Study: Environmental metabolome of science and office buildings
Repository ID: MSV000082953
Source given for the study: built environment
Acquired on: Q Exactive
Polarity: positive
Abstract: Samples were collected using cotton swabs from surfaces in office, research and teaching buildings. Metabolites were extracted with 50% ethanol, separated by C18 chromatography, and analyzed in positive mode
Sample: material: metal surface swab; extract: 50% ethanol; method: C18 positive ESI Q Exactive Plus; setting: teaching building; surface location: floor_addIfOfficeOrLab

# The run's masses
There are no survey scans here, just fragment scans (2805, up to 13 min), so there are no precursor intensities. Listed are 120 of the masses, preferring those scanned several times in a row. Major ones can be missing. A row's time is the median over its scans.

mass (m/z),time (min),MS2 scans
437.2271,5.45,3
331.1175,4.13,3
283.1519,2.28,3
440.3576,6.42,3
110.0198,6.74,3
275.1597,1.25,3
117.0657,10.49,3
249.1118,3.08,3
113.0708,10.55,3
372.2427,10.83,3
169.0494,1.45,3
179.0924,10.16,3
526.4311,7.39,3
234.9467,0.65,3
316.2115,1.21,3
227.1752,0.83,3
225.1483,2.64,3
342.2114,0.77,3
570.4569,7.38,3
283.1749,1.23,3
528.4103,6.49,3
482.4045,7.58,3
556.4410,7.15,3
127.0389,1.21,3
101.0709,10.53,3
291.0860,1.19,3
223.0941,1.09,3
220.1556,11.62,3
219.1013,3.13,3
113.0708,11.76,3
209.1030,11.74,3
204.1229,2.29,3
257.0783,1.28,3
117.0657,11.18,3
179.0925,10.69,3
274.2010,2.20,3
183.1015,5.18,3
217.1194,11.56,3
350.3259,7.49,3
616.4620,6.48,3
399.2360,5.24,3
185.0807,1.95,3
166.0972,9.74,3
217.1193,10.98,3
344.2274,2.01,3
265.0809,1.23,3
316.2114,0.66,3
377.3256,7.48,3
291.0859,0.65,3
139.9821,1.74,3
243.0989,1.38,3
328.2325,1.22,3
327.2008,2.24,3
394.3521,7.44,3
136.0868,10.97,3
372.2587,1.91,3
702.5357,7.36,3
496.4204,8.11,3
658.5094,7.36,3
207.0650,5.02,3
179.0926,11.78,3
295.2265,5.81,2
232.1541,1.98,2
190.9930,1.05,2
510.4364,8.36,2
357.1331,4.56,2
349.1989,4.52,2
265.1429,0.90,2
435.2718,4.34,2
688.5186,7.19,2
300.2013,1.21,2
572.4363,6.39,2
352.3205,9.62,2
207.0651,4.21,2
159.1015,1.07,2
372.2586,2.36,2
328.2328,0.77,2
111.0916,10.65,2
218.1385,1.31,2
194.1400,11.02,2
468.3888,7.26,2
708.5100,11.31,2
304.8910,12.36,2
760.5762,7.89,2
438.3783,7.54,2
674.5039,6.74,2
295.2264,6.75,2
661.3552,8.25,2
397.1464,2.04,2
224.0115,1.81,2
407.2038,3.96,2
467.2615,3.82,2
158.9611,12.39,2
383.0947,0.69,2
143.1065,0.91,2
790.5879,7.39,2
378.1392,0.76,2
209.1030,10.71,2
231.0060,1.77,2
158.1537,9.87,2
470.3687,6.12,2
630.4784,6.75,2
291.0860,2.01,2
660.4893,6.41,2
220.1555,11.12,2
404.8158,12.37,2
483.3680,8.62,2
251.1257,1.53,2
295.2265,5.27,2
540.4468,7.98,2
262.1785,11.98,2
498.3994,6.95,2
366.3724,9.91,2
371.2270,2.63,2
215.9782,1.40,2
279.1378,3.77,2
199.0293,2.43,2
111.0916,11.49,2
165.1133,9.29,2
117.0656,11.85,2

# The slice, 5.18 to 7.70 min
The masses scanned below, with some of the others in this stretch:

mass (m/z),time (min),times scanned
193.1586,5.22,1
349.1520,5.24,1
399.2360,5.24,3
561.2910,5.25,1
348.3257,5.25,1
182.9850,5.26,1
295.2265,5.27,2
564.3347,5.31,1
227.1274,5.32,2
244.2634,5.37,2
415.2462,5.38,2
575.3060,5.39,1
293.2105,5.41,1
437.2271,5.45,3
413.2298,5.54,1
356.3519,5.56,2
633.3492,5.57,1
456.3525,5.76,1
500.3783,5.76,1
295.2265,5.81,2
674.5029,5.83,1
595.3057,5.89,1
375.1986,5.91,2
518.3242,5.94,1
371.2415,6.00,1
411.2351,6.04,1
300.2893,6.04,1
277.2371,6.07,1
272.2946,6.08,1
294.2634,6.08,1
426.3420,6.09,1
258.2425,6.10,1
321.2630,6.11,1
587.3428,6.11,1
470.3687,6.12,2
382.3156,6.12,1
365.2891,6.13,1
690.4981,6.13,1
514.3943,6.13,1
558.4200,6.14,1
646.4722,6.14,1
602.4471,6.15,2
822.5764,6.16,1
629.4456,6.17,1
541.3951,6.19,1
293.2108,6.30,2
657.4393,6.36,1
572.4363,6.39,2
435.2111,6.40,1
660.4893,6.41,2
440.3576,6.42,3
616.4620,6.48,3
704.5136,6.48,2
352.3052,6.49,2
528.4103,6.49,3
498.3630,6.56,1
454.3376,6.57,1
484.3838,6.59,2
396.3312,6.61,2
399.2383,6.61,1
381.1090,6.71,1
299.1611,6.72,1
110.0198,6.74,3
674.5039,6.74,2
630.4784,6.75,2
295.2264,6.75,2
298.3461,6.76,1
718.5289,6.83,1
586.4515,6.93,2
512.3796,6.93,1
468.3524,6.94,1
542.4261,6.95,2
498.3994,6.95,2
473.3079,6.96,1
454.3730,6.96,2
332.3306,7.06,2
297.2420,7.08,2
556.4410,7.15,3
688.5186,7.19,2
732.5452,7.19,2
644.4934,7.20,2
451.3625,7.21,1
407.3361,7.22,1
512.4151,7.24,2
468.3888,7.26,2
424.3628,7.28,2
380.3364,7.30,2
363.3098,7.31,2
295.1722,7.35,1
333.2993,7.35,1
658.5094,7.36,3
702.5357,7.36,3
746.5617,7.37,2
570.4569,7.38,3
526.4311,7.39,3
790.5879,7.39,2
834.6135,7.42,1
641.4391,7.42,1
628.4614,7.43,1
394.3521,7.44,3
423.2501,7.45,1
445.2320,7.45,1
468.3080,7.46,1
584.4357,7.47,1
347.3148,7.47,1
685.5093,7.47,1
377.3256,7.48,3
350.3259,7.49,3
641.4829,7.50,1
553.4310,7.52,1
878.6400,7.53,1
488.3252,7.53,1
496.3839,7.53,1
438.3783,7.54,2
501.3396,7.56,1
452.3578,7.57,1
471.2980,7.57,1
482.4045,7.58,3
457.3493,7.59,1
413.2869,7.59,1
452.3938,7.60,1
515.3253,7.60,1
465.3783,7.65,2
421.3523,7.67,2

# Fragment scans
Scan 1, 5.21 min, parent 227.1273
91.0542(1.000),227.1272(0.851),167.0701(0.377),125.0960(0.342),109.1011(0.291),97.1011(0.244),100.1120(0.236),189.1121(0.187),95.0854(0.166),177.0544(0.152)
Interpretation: C12H19O4+; most likely C12H18O4 as [M+H]+. No structure assigned. (p = 0.82).
Peaks:
  m/z 227.1272 C12H19O4+ precursor
  m/z 189.1121 C9H17O4+
  m/z 167.0701 C9H11O3+
  m/z 125.0960 C8H13O+
  m/z 109.1011 C8H13+
  m/z 97.1011 C7H13+
  m/z 95.0854 C7H11+
  m/z 91.0542 C7H7+

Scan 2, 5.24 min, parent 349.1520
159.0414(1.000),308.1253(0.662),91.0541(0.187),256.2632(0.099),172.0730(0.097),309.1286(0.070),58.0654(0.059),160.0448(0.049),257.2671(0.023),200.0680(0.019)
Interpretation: Fragments with one fitting formula: 91.0541 C7H7+, 58.0654 C3H8N+. Possible markers: 91.0541 (benzyl or tropylium). Candidate ion formulas, none certain: C19H22N2NaO3+, score 0.09. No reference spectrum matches.

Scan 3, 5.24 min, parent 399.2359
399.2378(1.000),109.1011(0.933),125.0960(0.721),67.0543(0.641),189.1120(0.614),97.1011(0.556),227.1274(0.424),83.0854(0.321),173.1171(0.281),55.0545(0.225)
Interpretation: C21H35O7+; most likely C21H34O7 as [M+H]+. No structure assigned. This scan alone may not settle the call. (p = 0.72).
Peaks:
  m/z 399.2378 C21H35O7+ precursor
  m/z 227.1274 C12H19O4+
  m/z 189.1120 C9H17O4+
  m/z 173.1171 C9H17O3+
  m/z 125.0960 C8H13O+
  m/z 109.1011 C8H13+
  m/z 97.1011 C7H13+
  m/z 83.0854 C6H11+
  m/z 67.0543 C5H7+
  m/z 55.0545 C4H7+

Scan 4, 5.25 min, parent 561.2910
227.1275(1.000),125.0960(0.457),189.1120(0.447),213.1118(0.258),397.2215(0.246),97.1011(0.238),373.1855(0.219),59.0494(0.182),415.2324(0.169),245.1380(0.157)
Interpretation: Ion formula probably C27H45O12+.
Peaks:
  m/z 415.2324 C21H35O8+
  m/z 397.2215 C21H33O7+
  m/z 373.1855 C18H29O8+
  m/z 245.1380 C12H21O5+
  m/z 227.1275 C12H19O4+
  m/z 213.1118 C11H17O4+
  m/z 189.1120 C9H17O4+
  m/z 125.0960 C8H13O+
  m/z 97.1011 C7H13+
  m/z 59.0494 C3H7O+

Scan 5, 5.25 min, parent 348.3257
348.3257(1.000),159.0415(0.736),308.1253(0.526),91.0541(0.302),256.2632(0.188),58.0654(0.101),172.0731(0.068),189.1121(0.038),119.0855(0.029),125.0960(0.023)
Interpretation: C23H42NO+; most likely C23H42NO as [M]+. No structure assigned.

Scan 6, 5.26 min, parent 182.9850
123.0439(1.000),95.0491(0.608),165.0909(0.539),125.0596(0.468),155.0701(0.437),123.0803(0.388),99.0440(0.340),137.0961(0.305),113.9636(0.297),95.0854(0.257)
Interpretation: Likely iron adduct ion: FeC5H7N2O2+. This scan alone may not settle the call. (p = 0.92)

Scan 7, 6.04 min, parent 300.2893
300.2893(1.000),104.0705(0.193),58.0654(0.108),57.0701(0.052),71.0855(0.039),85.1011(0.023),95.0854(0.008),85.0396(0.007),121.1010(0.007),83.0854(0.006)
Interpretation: Composition C18H38NO2+; not identified further. (p = 1.00).
Chance of each structure:
  laurcetium, CCCCCCCCCCCC[N+](C)(C)CC(=O)OCC as [M]+ (6%)
  carboxymethyl-dimethyl-tetradecylazanium, CCCCCCCCCCCCCC[N+](C)(C)CC(=O)O as [M+H]+ (4%)
  something else (90%)
Peaks:
  m/z 300.2893 C18H38NO2+ precursor
  m/z 104.0705 C4H10NO2+
  m/z 95.0854 C7H11+
  m/z 85.1011 C6H13+
  m/z 71.0855 C5H11+
  m/z 58.0654 C3H8N+
  m/z 57.0701 C4H9+

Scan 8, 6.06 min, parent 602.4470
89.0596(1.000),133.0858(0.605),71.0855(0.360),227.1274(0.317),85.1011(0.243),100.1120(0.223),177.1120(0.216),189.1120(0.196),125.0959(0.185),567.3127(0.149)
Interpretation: Composition C29H64NO11+; not identified further. (p = 1.00).
Peaks:
  m/z 227.1274 C12H19O4+
  m/z 189.1120 C9H17O4+
  m/z 177.1120 C8H17O4+
  m/z 133.0858 C6H13O3+
  m/z 125.0959 C8H13O+
  m/z 89.0596 C4H9O2+
  m/z 85.1011 C6H13+
  m/z 71.0855 C5H11+

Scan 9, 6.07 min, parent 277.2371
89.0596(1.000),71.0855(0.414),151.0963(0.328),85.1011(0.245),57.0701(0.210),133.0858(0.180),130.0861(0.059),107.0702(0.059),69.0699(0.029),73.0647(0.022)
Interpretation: Composition C15H33O4+; not identified further. (p = 1.00).
Peaks:
  m/z 151.0963 C6H15O4+
  m/z 107.0702 C4H11O3+
  m/z 85.1011 C6H13+
  m/z 71.0855 C5H11+
  m/z 57.0701 C4H9+

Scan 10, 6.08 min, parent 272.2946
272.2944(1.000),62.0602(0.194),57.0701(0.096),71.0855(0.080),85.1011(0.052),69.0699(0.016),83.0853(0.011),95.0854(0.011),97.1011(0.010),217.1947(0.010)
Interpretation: C17H38NO+; most likely C17H37NO as [M+H]+. No structure assigned. (p = 0.98).
Peaks:
  m/z 272.2944 C17H38NO+ precursor
  m/z 97.1011 C7H13+
  m/z 95.0854 C7H11+
  m/z 85.1011 C6H13+
  m/z 83.0853 C6H11+
  m/z 71.0855 C5H11+
  m/z 69.0699 C5H9+
  m/z 62.0602 C2H8NO+
  m/z 57.0701 C4H9+

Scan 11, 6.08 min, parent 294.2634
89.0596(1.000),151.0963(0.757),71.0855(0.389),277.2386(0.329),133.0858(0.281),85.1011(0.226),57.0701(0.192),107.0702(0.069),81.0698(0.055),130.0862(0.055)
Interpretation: C15H36NO4+; most likely C15H32O4 as [M+NH4]+. No structure assigned. (p = 0.98).
Chance of each structure for C15H32O4 [M+NH4]+:
  2-[2-(2-nonoxyethoxy)ethoxy]ethanol, CCCCCCCCCOCCOCCOCCO (44%)
  2-[2-[2-(6-methyloctoxy)ethoxy]ethoxy]ethanol, CCC(C)CCCCCOCCOCCOCCO (3%)
  something else (53%)
Peaks:
  m/z 151.0963 C6H15O4+
  m/z 107.0702 C4H11O3+
  m/z 85.1011 C6H13+
  m/z 81.0698 C6H9+
  m/z 71.0855 C5H11+
  m/z 57.0701 C4H9+

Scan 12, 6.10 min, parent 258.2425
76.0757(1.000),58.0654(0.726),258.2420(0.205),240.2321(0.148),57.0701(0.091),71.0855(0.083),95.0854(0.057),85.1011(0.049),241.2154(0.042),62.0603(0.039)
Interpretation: C15H32NO2+; most likely C15H31NO2 as [M+H]+. No structure assigned. (p = 0.99).
Peaks:
  m/z 258.2420 C15H32NO2+ precursor
  m/z 241.2154 C15H29O2+
  m/z 240.2321 C15H30NO+
  m/z 95.0854 C7H11+
  m/z 85.1011 C6H13+
  m/z 76.0757 C3H10NO+
  m/z 71.0855 C5H11+
  m/z 58.0654 C3H8N+
  m/z 57.0701 C4H9+

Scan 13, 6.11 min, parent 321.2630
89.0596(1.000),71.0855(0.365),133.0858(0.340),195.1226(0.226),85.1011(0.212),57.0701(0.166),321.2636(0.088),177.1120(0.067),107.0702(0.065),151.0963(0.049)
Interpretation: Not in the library, but it fragments like 3,6,9,12-Tetraoxatetracosan-1-ol (CCCCCCCCCCCCOCCOCCOCCOCCO) offset by -42.0470 = -C3H6. So [M+H]+ of C17H36O5. Reads as C3H6 fewer (shorter chain). The formula is firmer than the structure.
Peaks:
  m/z 321.2636 C17H37O5+ precursor
  m/z 195.1226 C8H19O5+
  m/z 151.0963 C6H15O4+
  m/z 107.0702 C4H11O3+
  m/z 85.1011 C6H13+
  m/z 71.0855 C5H11+
  m/z 57.0701 C4H9+

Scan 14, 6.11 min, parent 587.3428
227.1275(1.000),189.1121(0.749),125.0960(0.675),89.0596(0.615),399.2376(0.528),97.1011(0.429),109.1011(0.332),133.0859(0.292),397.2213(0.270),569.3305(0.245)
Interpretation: Composition C30H51O11+; not identified further. This ion alone may not settle the call. (p = 0.95).
Peaks:
  m/z 569.3305 C30H49O10+
  m/z 399.2376 C21H35O7+
  m/z 397.2213 C21H33O7+
  m/z 227.1275 C12H19O4+
  m/z 189.1121 C9H17O4+
  m/z 133.0859 C6H13O3+
  m/z 125.0960 C8H13O+
  m/z 109.1011 C8H13+
  m/z 97.1011 C7H13+
  m/z 89.0596 C4H9O2+

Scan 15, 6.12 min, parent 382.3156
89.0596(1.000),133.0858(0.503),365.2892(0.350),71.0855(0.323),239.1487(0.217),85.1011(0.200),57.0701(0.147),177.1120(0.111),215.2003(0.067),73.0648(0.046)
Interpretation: Tentatively 3,6,9,12,15-Pentaoxatetracosan-1-ol, CCCCCCCCCOCCOCCOCCOCCOCCO or a related isomer (C19H40O6, [M+NH4]+). (p = 0.51). Class: Organooxygen compounds.
Chance of each structure for C19H40O6 [M+NH4]+:
  3,6,9,12,15-Pentaoxatetracosan-1-ol, CCCCCCCCCOCCOCCOCCOCCOCCO (37%)
  CCC(C)CCCCCOCCOCCOCCOCCOCCO (7%)
  CCCCCCC(C)COCCOCCOCCOCCOCCO (7%)
  CCCC(C)CCCCOCCOCCOCCOCCOCCO (5%)
  CCCCCC(C)CCOCCOCCOCCOCCOCCO (5%)
  something else (39%)
Peaks:
  m/z 365.2892 C19H41O6+
  m/z 239.1487 C10H23O6+
  m/z 177.1120 C8H17O4+
  m/z 133.0858 C6H13O3+
  m/z 89.0596 C4H9O2+
  m/z 85.1011 C6H13+
  m/z 73.0648 C4H9O+
  m/z 71.0855 C5H11+
  m/z 57.0701 C4H9+

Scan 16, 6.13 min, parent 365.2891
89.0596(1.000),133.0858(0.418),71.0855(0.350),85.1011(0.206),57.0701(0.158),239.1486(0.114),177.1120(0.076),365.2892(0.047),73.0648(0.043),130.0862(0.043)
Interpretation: Appears at about the same time as scan 15, and the two masses fit one molecule, C19H40O6, as [M+NH4]+ there and [M+H]+ here. The ion is then C19H41O6+.
Peaks:
  m/z 365.2892 C19H41O6+ precursor
  m/z 239.1486 C10H23O6+
  m/z 177.1120 C8H17O4+
  m/z 133.0858 C6H13O3+
  m/z 89.0596 C4H9O2+
  m/z 85.1011 C6H13+
  m/z 73.0648 C4H9O+
  m/z 71.0855 C5H11+
  m/z 57.0701 C4H9+

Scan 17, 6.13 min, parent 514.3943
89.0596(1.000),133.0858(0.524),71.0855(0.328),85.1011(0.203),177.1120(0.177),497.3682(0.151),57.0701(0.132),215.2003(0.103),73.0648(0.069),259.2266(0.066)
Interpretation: C25H56NO9+; most likely C25H52O9 as [M+NH4]+. No structure assigned. (p = 0.95).
Chance of each structure for C25H52O9 [M+NH4]+:
  CCCCCCCCCOCCOCCOCCOCCOCCOCCOCCOCCO (46%)
  CC(C)CCCCCCOCCOCCOCCOCCOCCOCCOCCOCCO (in silico) (3%)
  something else (51%)
Peaks:
  m/z 497.3682 C25H53O9+
  m/z 259.2266 C15H31O3+
  m/z 215.2003 C13H27O2+
  m/z 177.1120 C8H17O4+
  m/z 133.0858 C6H13O3+
  m/z 89.0596 C4H9O2+
  m/z 85.1011 C6H13+
  m/z 73.0648 C4H9O+
  m/z 71.0855 C5H11+
  m/z 57.0701 C4H9+

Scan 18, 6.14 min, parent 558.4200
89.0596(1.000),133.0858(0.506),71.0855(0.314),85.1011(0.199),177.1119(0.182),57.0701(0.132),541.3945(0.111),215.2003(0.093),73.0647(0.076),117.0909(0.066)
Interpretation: Level 3: related to the [M+NH4]+ ion of Polidocanol, CCCCCCCCCCCCOCCOCCOCCOCCOCCOCCOCCOCCOCCO, with -C3H6 (-42.0470 Da). So [M+NH4]+ of C27H56O10. Probably C3H6 fewer (shorter chain); the site is not known.
Peaks:
  m/z 541.3945 C27H57O10+
  m/z 215.2003 C13H27O2+
  m/z 177.1119 C8H17O4+
  m/z 133.0858 C6H13O3+
  m/z 117.0909 C6H13O2+
  m/z 89.0596 C4H9O2+
  m/z 85.1011 C6H13+
  m/z 73.0647 C4H9O+
  m/z 71.0855 C5H11+
  m/z 57.0701 C4H9+

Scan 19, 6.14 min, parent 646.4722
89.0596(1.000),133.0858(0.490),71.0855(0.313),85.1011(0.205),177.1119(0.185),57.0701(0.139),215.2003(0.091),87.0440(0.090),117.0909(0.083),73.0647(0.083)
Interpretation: Level 3: related to the [M+NH4]+ ion of Polidocanol, CCCCCCCCCCCCOCCOCCOCCOCCOCCOCCOCCOCCOCCO, with +CH2O2 (+46.0055 Da). Likely C31H64O12, observed as [M+NH4]+. The formula is firmer than the structure.
Peaks:
  m/z 215.2003 C13H27O2+
  m/z 177.1119 C8H17O4+
  m/z 133.0858 C6H13O3+
  m/z 117.0909 C6H13O2+
  m/z 89.0596 C4H9O2+
  m/z 87.0440 C4H7O2+
  m/z 85.1011 C6H13+
  m/z 73.0647 C4H9O+
  m/z 71.0855 C5H11+
  m/z 57.0701 C4H9+

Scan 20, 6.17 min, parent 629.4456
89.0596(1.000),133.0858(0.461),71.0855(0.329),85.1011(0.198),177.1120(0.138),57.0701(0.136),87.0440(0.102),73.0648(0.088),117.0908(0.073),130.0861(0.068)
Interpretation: Comes out with scan 19, and together they fit one molecule, C31H64O12, as [M+NH4]+ there and [M+H]+ here. Tentatively CCCCCCCCCOCCOCCOCCOCCOCCOCCOCCOCCOCCOCCOCCO or a related isomer (C31H64O12, [M+H]+). (p = 0.52).
Chance of each structure for C31H64O12 [M+H]+:
  CCCCCCCCCOCCOCCOCCOCCOCCOCCOCCOCCOCCOCCOCCO (38%)
  something else (62%)
Peaks:
  m/z 177.1120 C8H17O4+
  m/z 133.0858 C6H13O3+
  m/z 117.0908 C6H13O2+
  m/z 89.0596 C4H9O2+
  m/z 87.0440 C4H7O2+
  m/z 85.1011 C6H13+
  m/z 73.0648 C4H9O+
  m/z 71.0855 C5H11+
  m/z 57.0701 C4H9+

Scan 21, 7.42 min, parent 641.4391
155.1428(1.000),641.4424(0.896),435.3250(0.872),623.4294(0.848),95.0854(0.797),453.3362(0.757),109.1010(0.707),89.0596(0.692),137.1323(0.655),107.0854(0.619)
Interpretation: Ion formula probably C39H61O7+. This ion alone may not settle the call. (p = 0.81).
Peaks:
  m/z 641.4424 C39H61O7+ precursor
  m/z 623.4294 C39H59O6+
  m/z 453.3362 C30H45O3+
  m/z 435.3250 C30H43O2+
  m/z 155.1428 C10H19O+
  m/z 137.1323 C10H17+
  m/z 109.1010 C8H13+
  m/z 107.0854 C8H11+
  m/z 95.0854 C7H11+

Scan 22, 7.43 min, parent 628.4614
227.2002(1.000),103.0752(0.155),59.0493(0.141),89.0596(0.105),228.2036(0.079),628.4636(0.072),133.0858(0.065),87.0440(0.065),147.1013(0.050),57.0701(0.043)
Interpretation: Tentatively CCCCCCCCCCCC(=O)OCCOCCOCCOCCOCCOCCOCCOCCOCCOC or a related isomer (C31H62O11, [M+NH4]+). (p = 0.64).
Peaks:
  m/z 628.4636 C31H66NO11+ precursor
  m/z 227.2002 C14H27O2+
  m/z 147.1013 C7H15O3+
  m/z 133.0858 C6H13O3+
  m/z 103.0752 C5H11O2+
  m/z 89.0596 C4H9O2+
  m/z 87.0440 C4H7O2+
  m/z 59.0493 C3H7O+
  m/z 57.0701 C4H9+

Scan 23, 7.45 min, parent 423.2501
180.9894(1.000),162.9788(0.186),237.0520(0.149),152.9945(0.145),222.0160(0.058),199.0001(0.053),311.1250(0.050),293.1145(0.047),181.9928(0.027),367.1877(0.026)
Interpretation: [M+H]+ of C20H39O7P, probably dibutyl 2-dibutoxyphosphorylbutanedioate, CCCCOC(=O)CC(C(=O)OCCCC)P(=O)(OCCCC)OCCCC. (p = 0.75).
Chance of each structure for C20H39O7P [M+H]+:
  dibutyl 2-dibutoxyphosphorylbutanedioate, CCCCOC(=O)CC(C(=O)OCCCC)P(=O)(OCCCC)OCCCC (75%)
  something else (25%)
Peaks:
  m/z 311.1250 C12H24O7P+
  m/z 293.1145 C12H22O6P+
  m/z 237.0520 C8H14O6P+
  m/z 199.0001 C4H8O7P+
  m/z 180.9894 C4H6O6P+
  m/z 162.9788 C4H4O5P+
  m/z 152.9945 C3H6O5P+

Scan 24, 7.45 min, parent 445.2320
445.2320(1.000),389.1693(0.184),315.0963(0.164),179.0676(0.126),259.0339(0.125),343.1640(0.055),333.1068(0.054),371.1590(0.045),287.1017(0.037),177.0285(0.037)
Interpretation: Appears at about the same time as scan 23, and the two masses fit one molecule, C20H39O7P, as [M+H]+ there and [M+Na]+ here. [M+Na]+ of C20H39O7P; best candidate, uncertain: dibutyl 2-dibutoxyphosphorylbutanedioate, CCCCOC(=O)CC(C(=O)OCCCC)P(=O)(OCCCC)OCCCC. (p = 0.54).
Chance of each structure for C20H39O7P [M+Na]+:
  dibutyl 2-dibutoxyphosphorylbutanedioate, CCCCOC(=O)CC(C(=O)OCCCC)P(=O)(OCCCC)OCCCC (54%)
  CC(C)COC(=O)CC(C(=O)OCC(C)C)P(=O)(OCC(C)C)OCC(C)C (in silico) (6%)
  something else (40%)
Peaks:
  m/z 445.2320 C20H39NaO7P+ precursor
  m/z 389.1693 C16H31NaO7P+
  m/z 371.1590 C16H29NaO6P+
  m/z 343.1640 C15H29NaO5P+
  m/z 333.1068 C12H23NaO7P+
  m/z 315.0963 C12H21NaO6P+
  m/z 287.1017 C11H21NaO5P+
  m/z 259.0339 C8H13NaO6P+
  m/z 179.0676 C8H12NaO3+
  m/z 177.0285 C4H11NaO4P+

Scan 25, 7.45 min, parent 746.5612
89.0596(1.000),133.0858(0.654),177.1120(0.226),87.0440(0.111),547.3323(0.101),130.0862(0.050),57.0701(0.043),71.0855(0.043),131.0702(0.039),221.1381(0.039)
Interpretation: Ion formula probably C37H80NO13+. (p = 0.66).
Chance of each structure for C37H76O13 [M+NH4]+:
  CCCCCCCCCCCCCOCCOCCOCCOCCOCCOCCOCCOCCOCCOCCOCCOCCO (16%)
  CCCCCCCCCCCC(C)OCCOCCOCCOCCOCCOCCOCCOCCOCCOCCOCCOCCO (in silico) (6%)
  something else (78%)
Peaks:
  m/z 547.3323 C24H51O13+
  m/z 177.1120 C8H17O4+
  m/z 133.0858 C6H13O3+
  m/z 89.0596 C4H9O2+
  m/z 87.0440 C4H7O2+
  m/z 71.0855 C5H11+
  m/z 57.0701 C4H9+

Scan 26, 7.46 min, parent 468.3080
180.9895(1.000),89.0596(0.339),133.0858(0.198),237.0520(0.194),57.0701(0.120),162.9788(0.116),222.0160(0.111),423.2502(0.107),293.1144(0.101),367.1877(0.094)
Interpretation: Ion formula probably C22H47NO7P+. (p = 0.51).
Peaks:
  m/z 423.2502 C20H40O7P+
  m/z 367.1877 C16H32O7P+
  m/z 237.0520 C8H14O6P+
  m/z 180.9895 C4H6O6P+
  m/z 162.9788 C4H4O5P+
  m/z 133.0858 C6H13O3+
  m/z 89.0596 C4H9O2+
  m/z 57.0701 C4H9+

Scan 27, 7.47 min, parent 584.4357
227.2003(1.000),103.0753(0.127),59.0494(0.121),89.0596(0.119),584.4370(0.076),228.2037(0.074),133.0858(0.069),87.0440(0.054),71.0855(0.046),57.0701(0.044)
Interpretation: Likely CCCCCCCCCCCC(=O)OCCOCCOCCOCCOCCOCCOCCOCCOC or a close isomer (C29H58O10, [M+NH4]+). (p = 0.72).
Peaks:
  m/z 584.4370 C29H62NO10+ precursor
  m/z 227.2003 C14H27O2+
  m/z 133.0858 C6H13O3+
  m/z 103.0753 C5H11O2+
  m/z 89.0596 C4H9O2+
  m/z 87.0440 C4H7O2+
  m/z 71.0855 C5H11+
  m/z 59.0494 C3H7O+
  m/z 57.0701 C4H9+

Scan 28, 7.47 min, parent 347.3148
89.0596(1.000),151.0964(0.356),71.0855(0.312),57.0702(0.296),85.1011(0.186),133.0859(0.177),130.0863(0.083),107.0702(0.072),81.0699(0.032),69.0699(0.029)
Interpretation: Likely 2-[2-(2-tetradecoxyethoxy)ethoxy]ethanol, CCCCCCCCCCCCCCOCCOCCOCCO or a close isomer (C20H42O4, [M+H]+). (p = 0.71).
Peaks:
  m/z 151.0964 C6H15O4+
  m/z 107.0702 C4H11O3+
  m/z 85.1011 C6H13+
  m/z 71.0855 C5H11+
  m/z 57.0702 C4H9+

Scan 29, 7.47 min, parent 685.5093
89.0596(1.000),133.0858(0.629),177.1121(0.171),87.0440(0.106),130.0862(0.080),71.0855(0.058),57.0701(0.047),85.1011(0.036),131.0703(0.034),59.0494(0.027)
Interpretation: Ion formula probably C35H73O12+. This ion alone may not settle the call. (p = 0.61).
Peaks:
  m/z 177.1121 C8H17O4+
  m/z 133.0858 C6H13O3+
  m/z 89.0596 C4H9O2+
  m/z 87.0440 C4H7O2+
  m/z 71.0855 C5H11+
  m/z 57.0701 C4H9+

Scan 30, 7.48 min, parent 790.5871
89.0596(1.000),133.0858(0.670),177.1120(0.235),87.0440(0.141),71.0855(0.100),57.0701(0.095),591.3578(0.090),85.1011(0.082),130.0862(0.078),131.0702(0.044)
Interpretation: C39H84NO14+; most likely C39H80O14 as [M+NH4]+. No structure assigned. (p = 0.75).
Peaks:
  m/z 591.3578 C26H55O14+
  m/z 177.1120 C8H17O4+
  m/z 133.0858 C6H13O3+
  m/z 131.0702 C6H11O3+
  m/z 89.0596 C4H9O2+
  m/z 87.0440 C4H7O2+
  m/z 85.1011 C6H13+
  m/z 71.0855 C5H11+
  m/z 57.0701 C4H9+

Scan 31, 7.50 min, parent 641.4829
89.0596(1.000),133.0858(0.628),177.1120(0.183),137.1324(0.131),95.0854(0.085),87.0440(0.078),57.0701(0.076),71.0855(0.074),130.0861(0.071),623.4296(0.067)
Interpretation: C33H69O11+; most likely C33H68O11 as [M+H]+. No structure assigned. (p = 0.81).
Chance of each structure for C33H68O11 [M+H]+:
  C13-Alcohol-10-ethoxylate, CCCCCCCCCCCCCOCCOCCOCCOCCOCCOCCOCCOCCOCCOCCO (16%)
  something else (84%)
Peaks:
  m/z 177.1120 C8H17O4+
  m/z 137.1324 C10H17+
  m/z 133.0858 C6H13O3+
  m/z 95.0854 C7H11+
  m/z 89.0596 C4H9O2+
  m/z 87.0440 C4H7O2+
  m/z 71.0855 C5H11+
  m/z 57.0701 C4H9+

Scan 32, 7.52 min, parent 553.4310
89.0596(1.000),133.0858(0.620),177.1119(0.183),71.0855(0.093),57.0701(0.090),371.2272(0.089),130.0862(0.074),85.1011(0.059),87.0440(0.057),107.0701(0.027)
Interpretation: C29H61O9+; most likely C29H60O9 as [M+H]+. No structure assigned. (p = 0.82).
Chance of each structure for C29H60O9 [M+H]+:
  CCCCCCCCCCCC(C)OCCOCCOCCOCCOCCOCCOCCOCCO (14%)
  CCCCCCCCCCCCCOCCOCCOCCOCCOCCOCCOCCOCCO (11%)
  something else (75%)
Peaks:
  m/z 371.2272 C16H35O9+
  m/z 177.1119 C8H17O4+
  m/z 133.0858 C6H13O3+
  m/z 89.0596 C4H9O2+
  m/z 87.0440 C4H7O2+
  m/z 85.1011 C6H13+
  m/z 71.0855 C5H11+
  m/z 57.0701 C4H9+

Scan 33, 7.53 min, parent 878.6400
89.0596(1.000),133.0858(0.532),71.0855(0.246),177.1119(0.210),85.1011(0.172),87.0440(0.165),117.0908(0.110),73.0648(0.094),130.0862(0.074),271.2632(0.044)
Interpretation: Tentatively CCCCCCCCCCCCCOCCOCCOCCOCCOCCOCCOCCOCCOCCOCCOCCOCCOCCOCCOCCO or a related isomer (C43H88O16, [M+NH4]+). (p = 0.51).
Chance of each structure for C43H88O16 [M+NH4]+:
  CCCCCCCCCCCCCOCCOCCOCCOCCOCCOCCOCCOCCOCCOCCOCCOCCOCCOCCOCCO (28%)
  CC(C)CCCCCCCCCCOCCOCCOCCOCCOCCOCCOCCOCCOCCOCCOCCOCCOCCOCCOCCO (7%)
  something else (65%)
Peaks:
  m/z 271.2632 C17H35O2+
  m/z 177.1119 C8H17O4+
  m/z 133.0858 C6H13O3+
  m/z 117.0908 C6H13O2+
  m/z 89.0596 C4H9O2+
  m/z 87.0440 C4H7O2+
  m/z 85.1011 C6H13+
  m/z 73.0648 C4H9O+
  m/z 71.0855 C5H11+

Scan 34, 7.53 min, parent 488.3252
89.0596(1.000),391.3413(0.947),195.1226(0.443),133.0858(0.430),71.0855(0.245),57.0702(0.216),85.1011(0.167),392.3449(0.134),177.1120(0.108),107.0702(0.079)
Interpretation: Likely CCCCCCCCCCCCCCOCCOCCOCCOCCOS(=O)(=O)O or a close isomer (C22H46O8S, [M+NH4]+). (p = 0.72). Class: Organic sulfuric acids and derivatives.
Peaks:
  m/z 391.3413 C22H47O5+
  m/z 195.1226 C8H19O5+
  m/z 177.1120 C8H17O4+
  m/z 133.0858 C6H13O3+
  m/z 107.0702 C4H11O3+
  m/z 89.0596 C4H9O2+
  m/z 85.1011 C6H13+
  m/z 71.0855 C5H11+
  m/z 57.0702 C4H9+

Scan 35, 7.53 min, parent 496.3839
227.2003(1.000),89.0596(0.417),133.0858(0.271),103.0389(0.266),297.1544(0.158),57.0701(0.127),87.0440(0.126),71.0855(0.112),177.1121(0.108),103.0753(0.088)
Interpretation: C25H54NO8+; most likely C25H50O8 as [M+NH4]+. No structure assigned. (p = 0.81).
Chance of each structure for C25H50O8 [M+NH4]+:
  CCCCCCCCCCCC(=O)OCCOCCOCCOCCOCCOCCOC (9%)
  CCCCCCCCCCCCCOCCOCCOCCOCCOCCOCC(=O)O (4%)
  something else (87%)
Peaks:
  m/z 297.1544 C12H25O8+
  m/z 227.2003 C14H27O2+
  m/z 177.1121 C8H17O4+
  m/z 133.0858 C6H13O3+
  m/z 103.0753 C5H11O2+
  m/z 103.0389 C4H7O3+
  m/z 89.0596 C4H9O2+
  m/z 87.0440 C4H7O2+
  m/z 71.0855 C5H11+
  m/z 57.0701 C4H9+

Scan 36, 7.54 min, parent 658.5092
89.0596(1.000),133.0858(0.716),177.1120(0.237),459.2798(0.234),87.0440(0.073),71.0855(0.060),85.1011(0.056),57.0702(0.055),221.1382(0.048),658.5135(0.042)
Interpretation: C33H72NO11+; most likely C33H68O11 as [M+NH4]+. No structure assigned. (p = 0.77).
Chance of each structure for C33H68O11 [M+NH4]+:
  C13-Alcohol-10-ethoxylate, CCCCCCCCCCCCCOCCOCCOCCOCCOCCOCCOCCOCCOCCOCCO (23%)
  CCCCCCCCCCCC(C)OCCOCCOCCOCCOCCOCCOCCOCCOCCOCCO (20%)
  CC(C)CCCCCCCCCCOCCOCCOCCOCCOCCOCCOCCOCCOCCOCCO (5%)
  something else (52%)
Peaks:
  m/z 658.5135 C33H72NO11+ precursor
  m/z 459.2798 C20H43O11+
  m/z 221.1382 C10H21O5+
  m/z 177.1120 C8H17O4+
  m/z 133.0858 C6H13O3+
  m/z 89.0596 C4H9O2+
  m/z 87.0440 C4H7O2+
  m/z 85.1011 C6H13+
  m/z 71.0855 C5H11+
  m/z 57.0702 C4H9+

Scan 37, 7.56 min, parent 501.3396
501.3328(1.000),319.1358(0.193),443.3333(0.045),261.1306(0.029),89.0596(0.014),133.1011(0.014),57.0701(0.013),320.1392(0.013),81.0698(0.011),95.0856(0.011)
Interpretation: Comes out with scan 35, and together they fit one molecule, C25H50O8, as [M+NH4]+ there and [M+Na]+ here. Going by this scan only: Fragments with one fitting formula: 133.1011 C10H13+, 95.0856 C7H11+, 89.0596 C4H9O2+, 81.0698 C6H9+, 57.0701 C4H9+. Candidate ion formulas, none certain: C31H49O3S+, score 0.24; C25H50NaO8+, score 0.11. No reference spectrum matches.

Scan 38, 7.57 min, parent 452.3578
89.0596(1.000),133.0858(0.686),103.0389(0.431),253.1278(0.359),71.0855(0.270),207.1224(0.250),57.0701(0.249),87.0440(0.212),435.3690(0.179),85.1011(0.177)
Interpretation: C23H50NO7+; most likely C23H46O7 as [M+NH4]+. No structure assigned. (p = 0.79).
Chance of each structure for C23H46O7 [M+NH4]+:
  CCCCCCCCCCCCCOC(=O)COCCOCCOCCOCCO (22%)
  CCCCCCCCCCCCCOCCOCCOCCOCCOCC(=O)O (4%)
  something else (74%)
Peaks:
  m/z 253.1278 C10H21O7+
  m/z 207.1224 C9H19O5+
  m/z 133.0858 C6H13O3+
  m/z 103.0389 C4H7O3+
  m/z 89.0596 C4H9O2+
  m/z 87.0440 C4H7O2+
  m/z 85.1011 C6H13+
  m/z 71.0855 C5H11+
  m/z 57.0701 C4H9+

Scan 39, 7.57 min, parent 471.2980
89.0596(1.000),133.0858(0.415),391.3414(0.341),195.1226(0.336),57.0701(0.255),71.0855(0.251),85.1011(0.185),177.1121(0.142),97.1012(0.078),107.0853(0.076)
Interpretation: Elutes with scan 34, and the two masses fit one molecule, C22H46O8S, as [M+NH4]+ there and [M+H]+ here. The ion is then C22H47O8S+.
Chance of each structure for C22H46O8S [M+H]+:
  CCCCCCCCCCCCCCOCCOCCOCCOCCOS(=O)(=O)O (49%)
  something else (51%)
Peaks:
  m/z 391.3414 C22H47O5+
  m/z 195.1226 C8H19O5+
  m/z 177.1121 C8H17O4+
  m/z 133.0858 C6H13O3+
  m/z 107.0853 C8H11+
  m/z 97.1012 C7H13+
  m/z 89.0596 C4H9O2+
  m/z 85.1011 C6H13+
  m/z 71.0855 C5H11+
  m/z 57.0701 C4H9+

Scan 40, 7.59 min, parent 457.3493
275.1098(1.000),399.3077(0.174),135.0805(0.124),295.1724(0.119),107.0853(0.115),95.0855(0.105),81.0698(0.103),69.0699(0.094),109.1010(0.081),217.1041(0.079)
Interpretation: Fragments with one fitting formula: 135.0805 C9H11O+, 109.1010 C8H13+, 107.0853 C8H11+, 95.0855 C7H11+, 81.0698 C6H9+, 69.0699 C5H9+. No confident formula. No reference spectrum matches.

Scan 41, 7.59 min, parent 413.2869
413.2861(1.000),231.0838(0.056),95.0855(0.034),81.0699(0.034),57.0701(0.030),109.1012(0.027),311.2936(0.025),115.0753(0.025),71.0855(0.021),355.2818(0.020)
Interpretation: Ion formula probably C21H42NaO6+. (p = 0.56).
Peaks:
  m/z 413.2861 C21H42NaO6+ precursor
  m/z 355.2818 C19H40NaO4+
  m/z 311.2936 C20H39O2+
  m/z 231.0838 C8H16NaO6+
  m/z 115.0753 C6H11O2+
  m/z 109.1012 C8H13+
  m/z 95.0855 C7H11+
  m/z 81.0699 C6H9+
  m/z 71.0855 C5H11+
  m/z 57.0701 C4H9+

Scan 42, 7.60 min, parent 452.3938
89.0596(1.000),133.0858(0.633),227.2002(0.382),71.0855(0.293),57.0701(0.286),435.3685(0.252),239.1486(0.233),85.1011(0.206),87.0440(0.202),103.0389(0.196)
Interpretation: Tentatively CCCCCCCCCCCCCCOCCOCCOCCOCCOCCO or a related isomer (C24H50O6, [M+NH4]+). (p = 0.62).
Peaks:
  m/z 435.3685 C24H51O6+
  m/z 239.1486 C10H23O6+
  m/z 227.2002 C14H27O2+
  m/z 103.0389 C4H7O3+
  m/z 87.0440 C4H7O2+
  m/z 85.1011 C6H13+
  m/z 71.0855 C5H11+
  m/z 57.0701 C4H9+

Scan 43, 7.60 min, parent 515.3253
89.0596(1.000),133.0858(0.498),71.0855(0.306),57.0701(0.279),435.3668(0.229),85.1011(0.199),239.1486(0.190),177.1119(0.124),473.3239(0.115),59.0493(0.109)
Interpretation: Ion formula probably C24H51O9S+. (p = 0.81).
Chance of each structure for C24H50O9S [M+H]+:
  CCCCCCCCCCCCCCOCCOCCOCCOCCOCCOS(=O)(=O)O (29%)
  something else (71%)
Peaks:
  m/z 435.3668 C24H51O6+
  m/z 239.1486 C10H23O6+
  m/z 177.1119 C8H17O4+
  m/z 133.0858 C6H13O3+
  m/z 89.0596 C4H9O2+
  m/z 85.1011 C6H13+
  m/z 71.0855 C5H11+
  m/z 59.0493 C3H7O+
  m/z 57.0701 C4H9+

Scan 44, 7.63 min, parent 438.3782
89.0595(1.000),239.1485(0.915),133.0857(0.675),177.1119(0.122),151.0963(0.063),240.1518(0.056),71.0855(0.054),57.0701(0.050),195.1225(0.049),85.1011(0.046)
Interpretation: C23H52NO6+; most likely C23H48O6 as [M+NH4]+. No structure assigned. (p = 0.89). Class: Organooxygen compounds.
Chance of each structure for C23H48O6 [M+NH4]+:
  2-[2-[2-[2-(2-tridecoxyethoxy)ethoxy]ethoxy]ethoxy]ethanol, CCCCCCCCCCCCCOCCOCCOCCOCCOCCO (20%)
  CCCCCCCCCCCC(C)OCCOCCOCCOCCOCCO (in silico) (11%)
  something else (69%)
Peaks:
  m/z 239.1485 C10H23O6+
  m/z 195.1225 C8H19O5+
  m/z 151.0963 C6H15O4+
  m/z 85.1011 C6H13+
  m/z 71.0855 C5H11+
  m/z 57.0701 C4H9+

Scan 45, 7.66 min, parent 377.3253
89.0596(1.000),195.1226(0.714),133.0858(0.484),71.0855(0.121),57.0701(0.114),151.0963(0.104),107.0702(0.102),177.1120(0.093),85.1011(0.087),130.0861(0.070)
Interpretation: Tentatively 2-[2-[2-(2-tridecoxyethoxy)ethoxy]ethoxy]ethanol, CCCCCCCCCCCCCOCCOCCOCCOCCO or a related isomer (C21H44O5, [M+H]+). (p = 0.58).
Peaks:
  m/z 195.1226 C8H19O5+
  m/z 151.0963 C6H15O4+
  m/z 107.0702 C4H11O3+
  m/z 85.1011 C6H13+
  m/z 71.0855 C5H11+
  m/z 57.0701 C4H9+

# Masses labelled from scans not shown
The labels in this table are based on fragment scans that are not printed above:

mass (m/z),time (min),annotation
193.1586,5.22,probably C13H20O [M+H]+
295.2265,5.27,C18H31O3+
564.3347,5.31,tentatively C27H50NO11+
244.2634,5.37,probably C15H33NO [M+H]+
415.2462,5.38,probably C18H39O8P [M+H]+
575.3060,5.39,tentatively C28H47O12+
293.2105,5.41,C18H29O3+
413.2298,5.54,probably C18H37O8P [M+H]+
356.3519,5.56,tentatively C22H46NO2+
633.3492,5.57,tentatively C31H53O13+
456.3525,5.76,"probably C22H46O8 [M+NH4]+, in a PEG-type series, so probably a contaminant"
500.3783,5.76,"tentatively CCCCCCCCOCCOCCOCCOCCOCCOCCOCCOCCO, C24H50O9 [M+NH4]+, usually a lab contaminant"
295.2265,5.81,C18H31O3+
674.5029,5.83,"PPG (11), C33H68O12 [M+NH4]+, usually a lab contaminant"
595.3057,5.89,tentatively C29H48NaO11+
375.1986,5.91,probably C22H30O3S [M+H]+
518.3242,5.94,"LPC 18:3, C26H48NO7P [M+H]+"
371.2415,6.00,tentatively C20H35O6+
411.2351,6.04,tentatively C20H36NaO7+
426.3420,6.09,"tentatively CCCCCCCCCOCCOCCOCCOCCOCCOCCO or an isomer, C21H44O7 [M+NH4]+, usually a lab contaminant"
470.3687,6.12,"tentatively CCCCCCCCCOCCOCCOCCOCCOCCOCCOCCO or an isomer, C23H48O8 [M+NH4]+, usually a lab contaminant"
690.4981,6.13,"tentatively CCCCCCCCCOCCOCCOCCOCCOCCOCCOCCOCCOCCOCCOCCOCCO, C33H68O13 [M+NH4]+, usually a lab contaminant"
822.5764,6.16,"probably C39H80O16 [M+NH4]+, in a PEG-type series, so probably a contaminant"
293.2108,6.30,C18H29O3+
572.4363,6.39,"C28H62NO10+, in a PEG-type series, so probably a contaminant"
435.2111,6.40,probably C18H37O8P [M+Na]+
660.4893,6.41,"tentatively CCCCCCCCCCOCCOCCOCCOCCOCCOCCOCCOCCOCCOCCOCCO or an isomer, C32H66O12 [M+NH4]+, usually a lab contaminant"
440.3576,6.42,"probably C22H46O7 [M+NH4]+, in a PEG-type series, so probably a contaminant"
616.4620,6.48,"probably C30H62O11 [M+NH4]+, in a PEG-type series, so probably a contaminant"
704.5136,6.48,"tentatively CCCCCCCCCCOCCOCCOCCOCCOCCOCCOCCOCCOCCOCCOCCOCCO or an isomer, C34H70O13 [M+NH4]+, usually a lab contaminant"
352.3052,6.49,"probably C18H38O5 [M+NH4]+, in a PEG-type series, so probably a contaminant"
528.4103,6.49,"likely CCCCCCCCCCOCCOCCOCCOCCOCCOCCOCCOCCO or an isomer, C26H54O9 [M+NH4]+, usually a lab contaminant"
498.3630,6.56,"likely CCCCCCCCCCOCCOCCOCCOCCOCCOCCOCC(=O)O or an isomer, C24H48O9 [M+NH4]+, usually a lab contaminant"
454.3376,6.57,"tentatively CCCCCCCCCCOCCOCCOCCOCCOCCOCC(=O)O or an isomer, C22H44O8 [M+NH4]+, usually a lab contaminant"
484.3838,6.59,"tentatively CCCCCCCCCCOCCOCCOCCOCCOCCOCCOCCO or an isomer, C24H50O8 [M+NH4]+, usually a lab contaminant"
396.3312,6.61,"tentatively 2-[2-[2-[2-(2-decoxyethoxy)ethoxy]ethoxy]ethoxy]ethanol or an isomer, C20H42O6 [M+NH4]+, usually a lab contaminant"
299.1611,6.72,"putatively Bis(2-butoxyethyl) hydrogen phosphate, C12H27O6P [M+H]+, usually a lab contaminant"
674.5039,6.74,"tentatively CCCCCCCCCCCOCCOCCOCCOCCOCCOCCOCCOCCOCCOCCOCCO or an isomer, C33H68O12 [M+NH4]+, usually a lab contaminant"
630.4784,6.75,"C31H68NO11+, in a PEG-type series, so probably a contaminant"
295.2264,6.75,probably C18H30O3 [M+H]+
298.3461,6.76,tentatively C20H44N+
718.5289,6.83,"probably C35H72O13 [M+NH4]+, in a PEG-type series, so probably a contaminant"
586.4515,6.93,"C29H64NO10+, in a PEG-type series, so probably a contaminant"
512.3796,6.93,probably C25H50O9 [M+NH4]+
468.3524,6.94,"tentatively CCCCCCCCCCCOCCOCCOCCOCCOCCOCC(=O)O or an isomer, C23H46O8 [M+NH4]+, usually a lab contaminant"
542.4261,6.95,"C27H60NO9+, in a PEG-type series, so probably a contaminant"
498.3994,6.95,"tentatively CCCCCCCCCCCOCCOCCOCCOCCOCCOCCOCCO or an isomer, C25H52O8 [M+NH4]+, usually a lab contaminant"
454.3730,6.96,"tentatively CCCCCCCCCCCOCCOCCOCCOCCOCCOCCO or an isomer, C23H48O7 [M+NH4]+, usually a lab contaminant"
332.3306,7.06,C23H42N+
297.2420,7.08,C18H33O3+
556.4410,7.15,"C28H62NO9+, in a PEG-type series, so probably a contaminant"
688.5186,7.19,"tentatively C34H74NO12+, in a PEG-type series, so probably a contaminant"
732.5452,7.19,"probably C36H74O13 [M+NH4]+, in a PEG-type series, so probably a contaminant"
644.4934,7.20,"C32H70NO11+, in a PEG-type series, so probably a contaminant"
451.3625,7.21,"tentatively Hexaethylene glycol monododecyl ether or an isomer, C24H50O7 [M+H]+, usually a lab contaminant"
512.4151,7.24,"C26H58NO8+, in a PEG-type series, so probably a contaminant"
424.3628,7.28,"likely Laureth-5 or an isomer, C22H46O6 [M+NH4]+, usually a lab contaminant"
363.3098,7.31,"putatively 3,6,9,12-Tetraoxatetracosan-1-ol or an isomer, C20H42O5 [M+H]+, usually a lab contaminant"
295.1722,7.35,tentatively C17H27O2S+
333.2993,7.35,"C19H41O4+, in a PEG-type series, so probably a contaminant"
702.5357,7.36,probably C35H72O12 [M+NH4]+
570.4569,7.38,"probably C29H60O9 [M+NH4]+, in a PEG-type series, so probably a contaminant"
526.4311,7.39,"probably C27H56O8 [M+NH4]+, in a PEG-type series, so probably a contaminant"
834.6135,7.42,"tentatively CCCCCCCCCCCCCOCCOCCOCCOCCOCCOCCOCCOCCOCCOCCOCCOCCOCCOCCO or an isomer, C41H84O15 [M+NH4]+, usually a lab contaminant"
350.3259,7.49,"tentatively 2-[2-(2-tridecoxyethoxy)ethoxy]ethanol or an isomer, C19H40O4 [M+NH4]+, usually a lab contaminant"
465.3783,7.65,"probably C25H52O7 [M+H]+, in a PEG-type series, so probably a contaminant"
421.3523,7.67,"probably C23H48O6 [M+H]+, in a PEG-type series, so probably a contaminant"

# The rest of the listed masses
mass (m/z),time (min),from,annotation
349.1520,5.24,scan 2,no label
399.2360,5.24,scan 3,probably C21H34O7 [M+H]+
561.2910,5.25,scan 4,tentatively C27H45O12+
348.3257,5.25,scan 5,probably C23H42NO [M]+
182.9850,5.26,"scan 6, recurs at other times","probably an iron adduct ion (perhaps background, or a peak's tail)"
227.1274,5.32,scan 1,probably C12H18O4 [M+H]+
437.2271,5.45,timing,probably [M+Na]+ of the molecule that gives 415.2462 (C18H39O8P)
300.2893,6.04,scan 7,C18H38NO2+
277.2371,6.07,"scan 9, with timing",probably [M+H]+ of the molecule that gives 294.2634 (C15H32O4)
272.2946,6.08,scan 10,probably C17H37NO [M+H]+
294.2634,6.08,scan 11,probably C15H32O4 [M+NH4]+
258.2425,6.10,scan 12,probably C15H31NO2 [M+H]+
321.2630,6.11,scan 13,probably C17H36O5 [M+H]+
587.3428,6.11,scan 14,probably C30H51O11+
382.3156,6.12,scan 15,"tentatively 3,6,9,12,15-Pentaoxatetracosan-1-ol or an isomer, C19H40O6 [M+NH4]+, usually a lab contaminant"
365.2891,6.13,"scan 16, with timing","probably [M+H]+ of the molecule that gives 382.3156 (tentatively 3,6,9,12,15-Pentaoxatetracosan-1-ol or an isomer), usually a lab contaminant"
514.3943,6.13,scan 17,"probably C25H52O9 [M+NH4]+, in a PEG-type series, so probably a contaminant"
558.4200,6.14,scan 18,"probably C27H56O10 [M+NH4]+, in a PEG-type series, so probably a contaminant"
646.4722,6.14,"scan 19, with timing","probably [M+NH4]+ of the molecule that gives 629.4456 (tentatively CCCCCCCCCOCCOCCOCCOCCOCCOCCOCCOCCOCCOCCOCCO or an isomer), usually a lab contaminant"
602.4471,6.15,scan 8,"C29H64NO11+, in a PEG-type series, so probably a contaminant"
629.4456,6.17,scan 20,"tentatively CCCCCCCCCOCCOCCOCCOCCOCCOCCOCCOCCOCCOCCOCCO or an isomer, C31H64O12 [M+H]+, usually a lab contaminant"
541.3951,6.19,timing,"probably [M+H]+ of the molecule that gives 558.4200 (C27H56O10), in a PEG-type series, so probably a contaminant"
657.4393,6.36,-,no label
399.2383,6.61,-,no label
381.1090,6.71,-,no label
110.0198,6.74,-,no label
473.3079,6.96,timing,"probably [M+Na]+ of the molecule that gives 468.3524 (tentatively CCCCCCCCCCCOCCOCCOCCOCCOCCOCC(=O)O or an isomer), usually a lab contaminant"
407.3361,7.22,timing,"probably [M+H]+ of the molecule that gives 424.3628 (likely Laureth-5 or an isomer), usually a lab contaminant"
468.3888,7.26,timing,"probably [M+NH4]+ of the molecule that gives 451.3625 (tentatively Hexaethylene glycol monododecyl ether or an isomer), usually a lab contaminant"
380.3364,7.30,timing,"probably [M+NH4]+ of the molecule that gives 363.3098 (putatively 3,6,9,12-Tetraoxatetracosan-1-ol or an isomer), usually a lab contaminant"
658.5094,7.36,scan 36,probably C33H68O11 [M+NH4]+
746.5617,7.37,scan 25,tentatively C37H80NO13+
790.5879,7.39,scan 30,probably C39H80O14 [M+NH4]+
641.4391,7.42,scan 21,tentatively C39H61O7+
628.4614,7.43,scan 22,"tentatively CCCCCCCCCCCC(=O)OCCOCCOCCOCCOCCOCCOCCOCCOCCOC or an isomer, C31H62O11 [M+NH4]+, usually a lab contaminant"
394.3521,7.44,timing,"probably [M+NH4]+ of the molecule that gives 377.3256 (C21H44O5), usually a lab contaminant"
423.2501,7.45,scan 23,"likely dibutyl 2-dibutoxyphosphorylbutanedioate, C20H39O7P [M+H]+, usually a lab contaminant"
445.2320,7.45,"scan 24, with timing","probably [M+Na]+ of the molecule that gives 423.2501 (likely dibutyl 2-dibutoxyphosphorylbutanedioate), usually a lab contaminant"
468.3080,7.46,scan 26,tentatively C22H47NO7P+
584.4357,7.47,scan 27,"likely CCCCCCCCCCCC(=O)OCCOCCOCCOCCOCCOCCOCCOCCOC or an isomer, C29H58O10 [M+NH4]+, usually a lab contaminant"
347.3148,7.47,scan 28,"likely 2-[2-(2-tetradecoxyethoxy)ethoxy]ethanol or an isomer, C20H42O4 [M+H]+, usually a lab contaminant"
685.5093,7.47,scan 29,"tentatively C35H73O12+, in a PEG-type series, so probably a contaminant"
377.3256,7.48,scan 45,"tentatively 2-[2-[2-(2-tridecoxyethoxy)ethoxy]ethoxy]ethanol or an isomer, C21H44O5 [M+H]+, usually a lab contaminant"
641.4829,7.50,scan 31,"probably C33H68O11 [M+H]+, in a PEG-type series, so probably a contaminant"
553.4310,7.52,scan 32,"probably C29H60O9 [M+H]+, in a PEG-type series, so probably a contaminant"
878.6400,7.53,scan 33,"tentatively CCCCCCCCCCCCCOCCOCCOCCOCCOCCOCCOCCOCCOCCOCCOCCOCCOCCOCCOCCO or an isomer, C43H88O16 [M+NH4]+, usually a lab contaminant"
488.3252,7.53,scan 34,"likely CCCCCCCCCCCCCCOCCOCCOCCOCCOS(=O)(=O)O or an isomer, C22H46O8S [M+NH4]+, usually a lab contaminant"
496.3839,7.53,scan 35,"probably C25H50O8 [M+NH4]+, in a PEG-type series, so probably a contaminant"
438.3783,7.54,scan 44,"probably C23H48O6 [M+NH4]+, in a PEG-type series, so probably a contaminant"
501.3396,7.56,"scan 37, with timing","probably [M+Na]+ of the molecule that gives 496.3839 (C25H50O8), in a PEG-type series, so probably a contaminant"
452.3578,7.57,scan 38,"probably C23H46O7 [M+NH4]+, in a PEG-type series, so probably a contaminant"
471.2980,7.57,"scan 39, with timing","probably [M+H]+ of the molecule that gives 488.3252 (likely CCCCCCCCCCCCCCOCCOCCOCCOCCOS(=O)(=O)O or an isomer), usually a lab contaminant"
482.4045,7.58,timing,"probably [M+NH4]+ of the molecule that gives 465.3783 (C25H52O7), in a PEG-type series, so probably a contaminant"
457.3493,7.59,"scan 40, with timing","probably [M+Na]+ of the molecule that gives 452.3938 (tentatively CCCCCCCCCCCCCCOCCOCCOCCOCCOCCO or an isomer), usually a lab contaminant"
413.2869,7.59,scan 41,tentatively C21H42NaO6+
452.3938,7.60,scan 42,"tentatively CCCCCCCCCCCCCCOCCOCCOCCOCCOCCO or an isomer, C24H50O6 [M+NH4]+, usually a lab contaminant"
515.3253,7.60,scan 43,tentatively C24H51O9S+

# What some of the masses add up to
- At 5.38 min, 2 masses probably come from one molecule, C18H39O8P: 415.2462 [M+H]+ and 437.2271 [M+Na]+.
- At 6.08 min, 2 masses probably come from one molecule, C15H32O4: 294.2634 [M+NH4]+ and 277.2371 [M+H]+.
- At 6.12 min, 2 masses probably come from one molecule, tentatively 3,6,9,12,15-Pentaoxatetracosan-1-ol or an isomer (C19H40O6), usually a lab contaminant: 382.3156 [M+NH4]+ and 365.2891 [M+H]+.
- At 6.14 min, 2 masses probably come from one molecule, C27H56O10, in a PEG-type series, so probably a contaminant: 558.4200 [M+NH4]+ and 541.3951 [M+H]+.
- At 6.17 min, 2 masses probably come from one molecule, tentatively CCCCCCCCCOCCOCCOCCOCCOCCOCCOCCOCCOCCOCCOCCO or an isomer (C31H64O12), usually a lab contaminant: 629.4456 [M+H]+ and 646.4722 [M+NH4]+.
- At 6.94 min, 2 masses probably come from one molecule, tentatively CCCCCCCCCCCOCCOCCOCCOCCOCCOCC(=O)O or an isomer (C23H46O8), usually a lab contaminant: 468.3524 [M+NH4]+ and 473.3079 [M+Na]+.
- At 7.21 min, 2 masses probably come from one molecule, tentatively Hexaethylene glycol monododecyl ether or an isomer (C24H50O7), usually a lab contaminant: 451.3625 [M+H]+ and 468.3888 [M+NH4]+.
- At 7.28 min, 2 masses probably come from one molecule, likely Laureth-5 or an isomer (C22H46O6), usually a lab contaminant: 424.3628 [M+NH4]+ and 407.3361 [M+H]+.
- At 7.31 min, 2 masses probably come from one molecule, putatively 3,6,9,12-Tetraoxatetracosan-1-ol or an isomer (C20H42O5), usually a lab contaminant: 363.3098 [M+H]+ and 380.3364 [M+NH4]+.
- At 7.45 min, 2 masses probably come from one molecule, likely dibutyl 2-dibutoxyphosphorylbutanedioate (C20H39O7P), usually a lab contaminant: 423.2501 [M+H]+ and 445.2320 [M+Na]+.
- At 7.48 min, 2 masses probably come from one molecule, tentatively 2-[2-[2-(2-tridecoxyethoxy)ethoxy]ethoxy]ethanol or an isomer (C21H44O5), usually a lab contaminant: 377.3256 [M+H]+ and 394.3521 [M+NH4]+.
- At 7.53 min, 2 masses probably come from one molecule, likely CCCCCCCCCCCCCCOCCOCCOCCOCCOS(=O)(=O)O or an isomer (C22H46O8S), usually a lab contaminant: 488.3252 [M+NH4]+ and 471.2980 [M+H]+.
- At 7.53 min, 2 masses probably come from one molecule, C25H50O8, in a PEG-type series, so probably a contaminant: 496.3839 [M+NH4]+ and 501.3396 [M+Na]+.
- At 7.60 min, 2 masses probably come from one molecule, tentatively CCCCCCCCCCCCCCOCCOCCOCCOCCOCCO or an isomer (C24H50O6), usually a lab contaminant: 452.3938 [M+NH4]+ and 457.3493 [M+Na]+.
- At 7.65 min, 2 masses probably come from one molecule, C25H52O7, in a PEG-type series, so probably a contaminant: 465.3783 [M+H]+ and 482.4045 [M+NH4]+.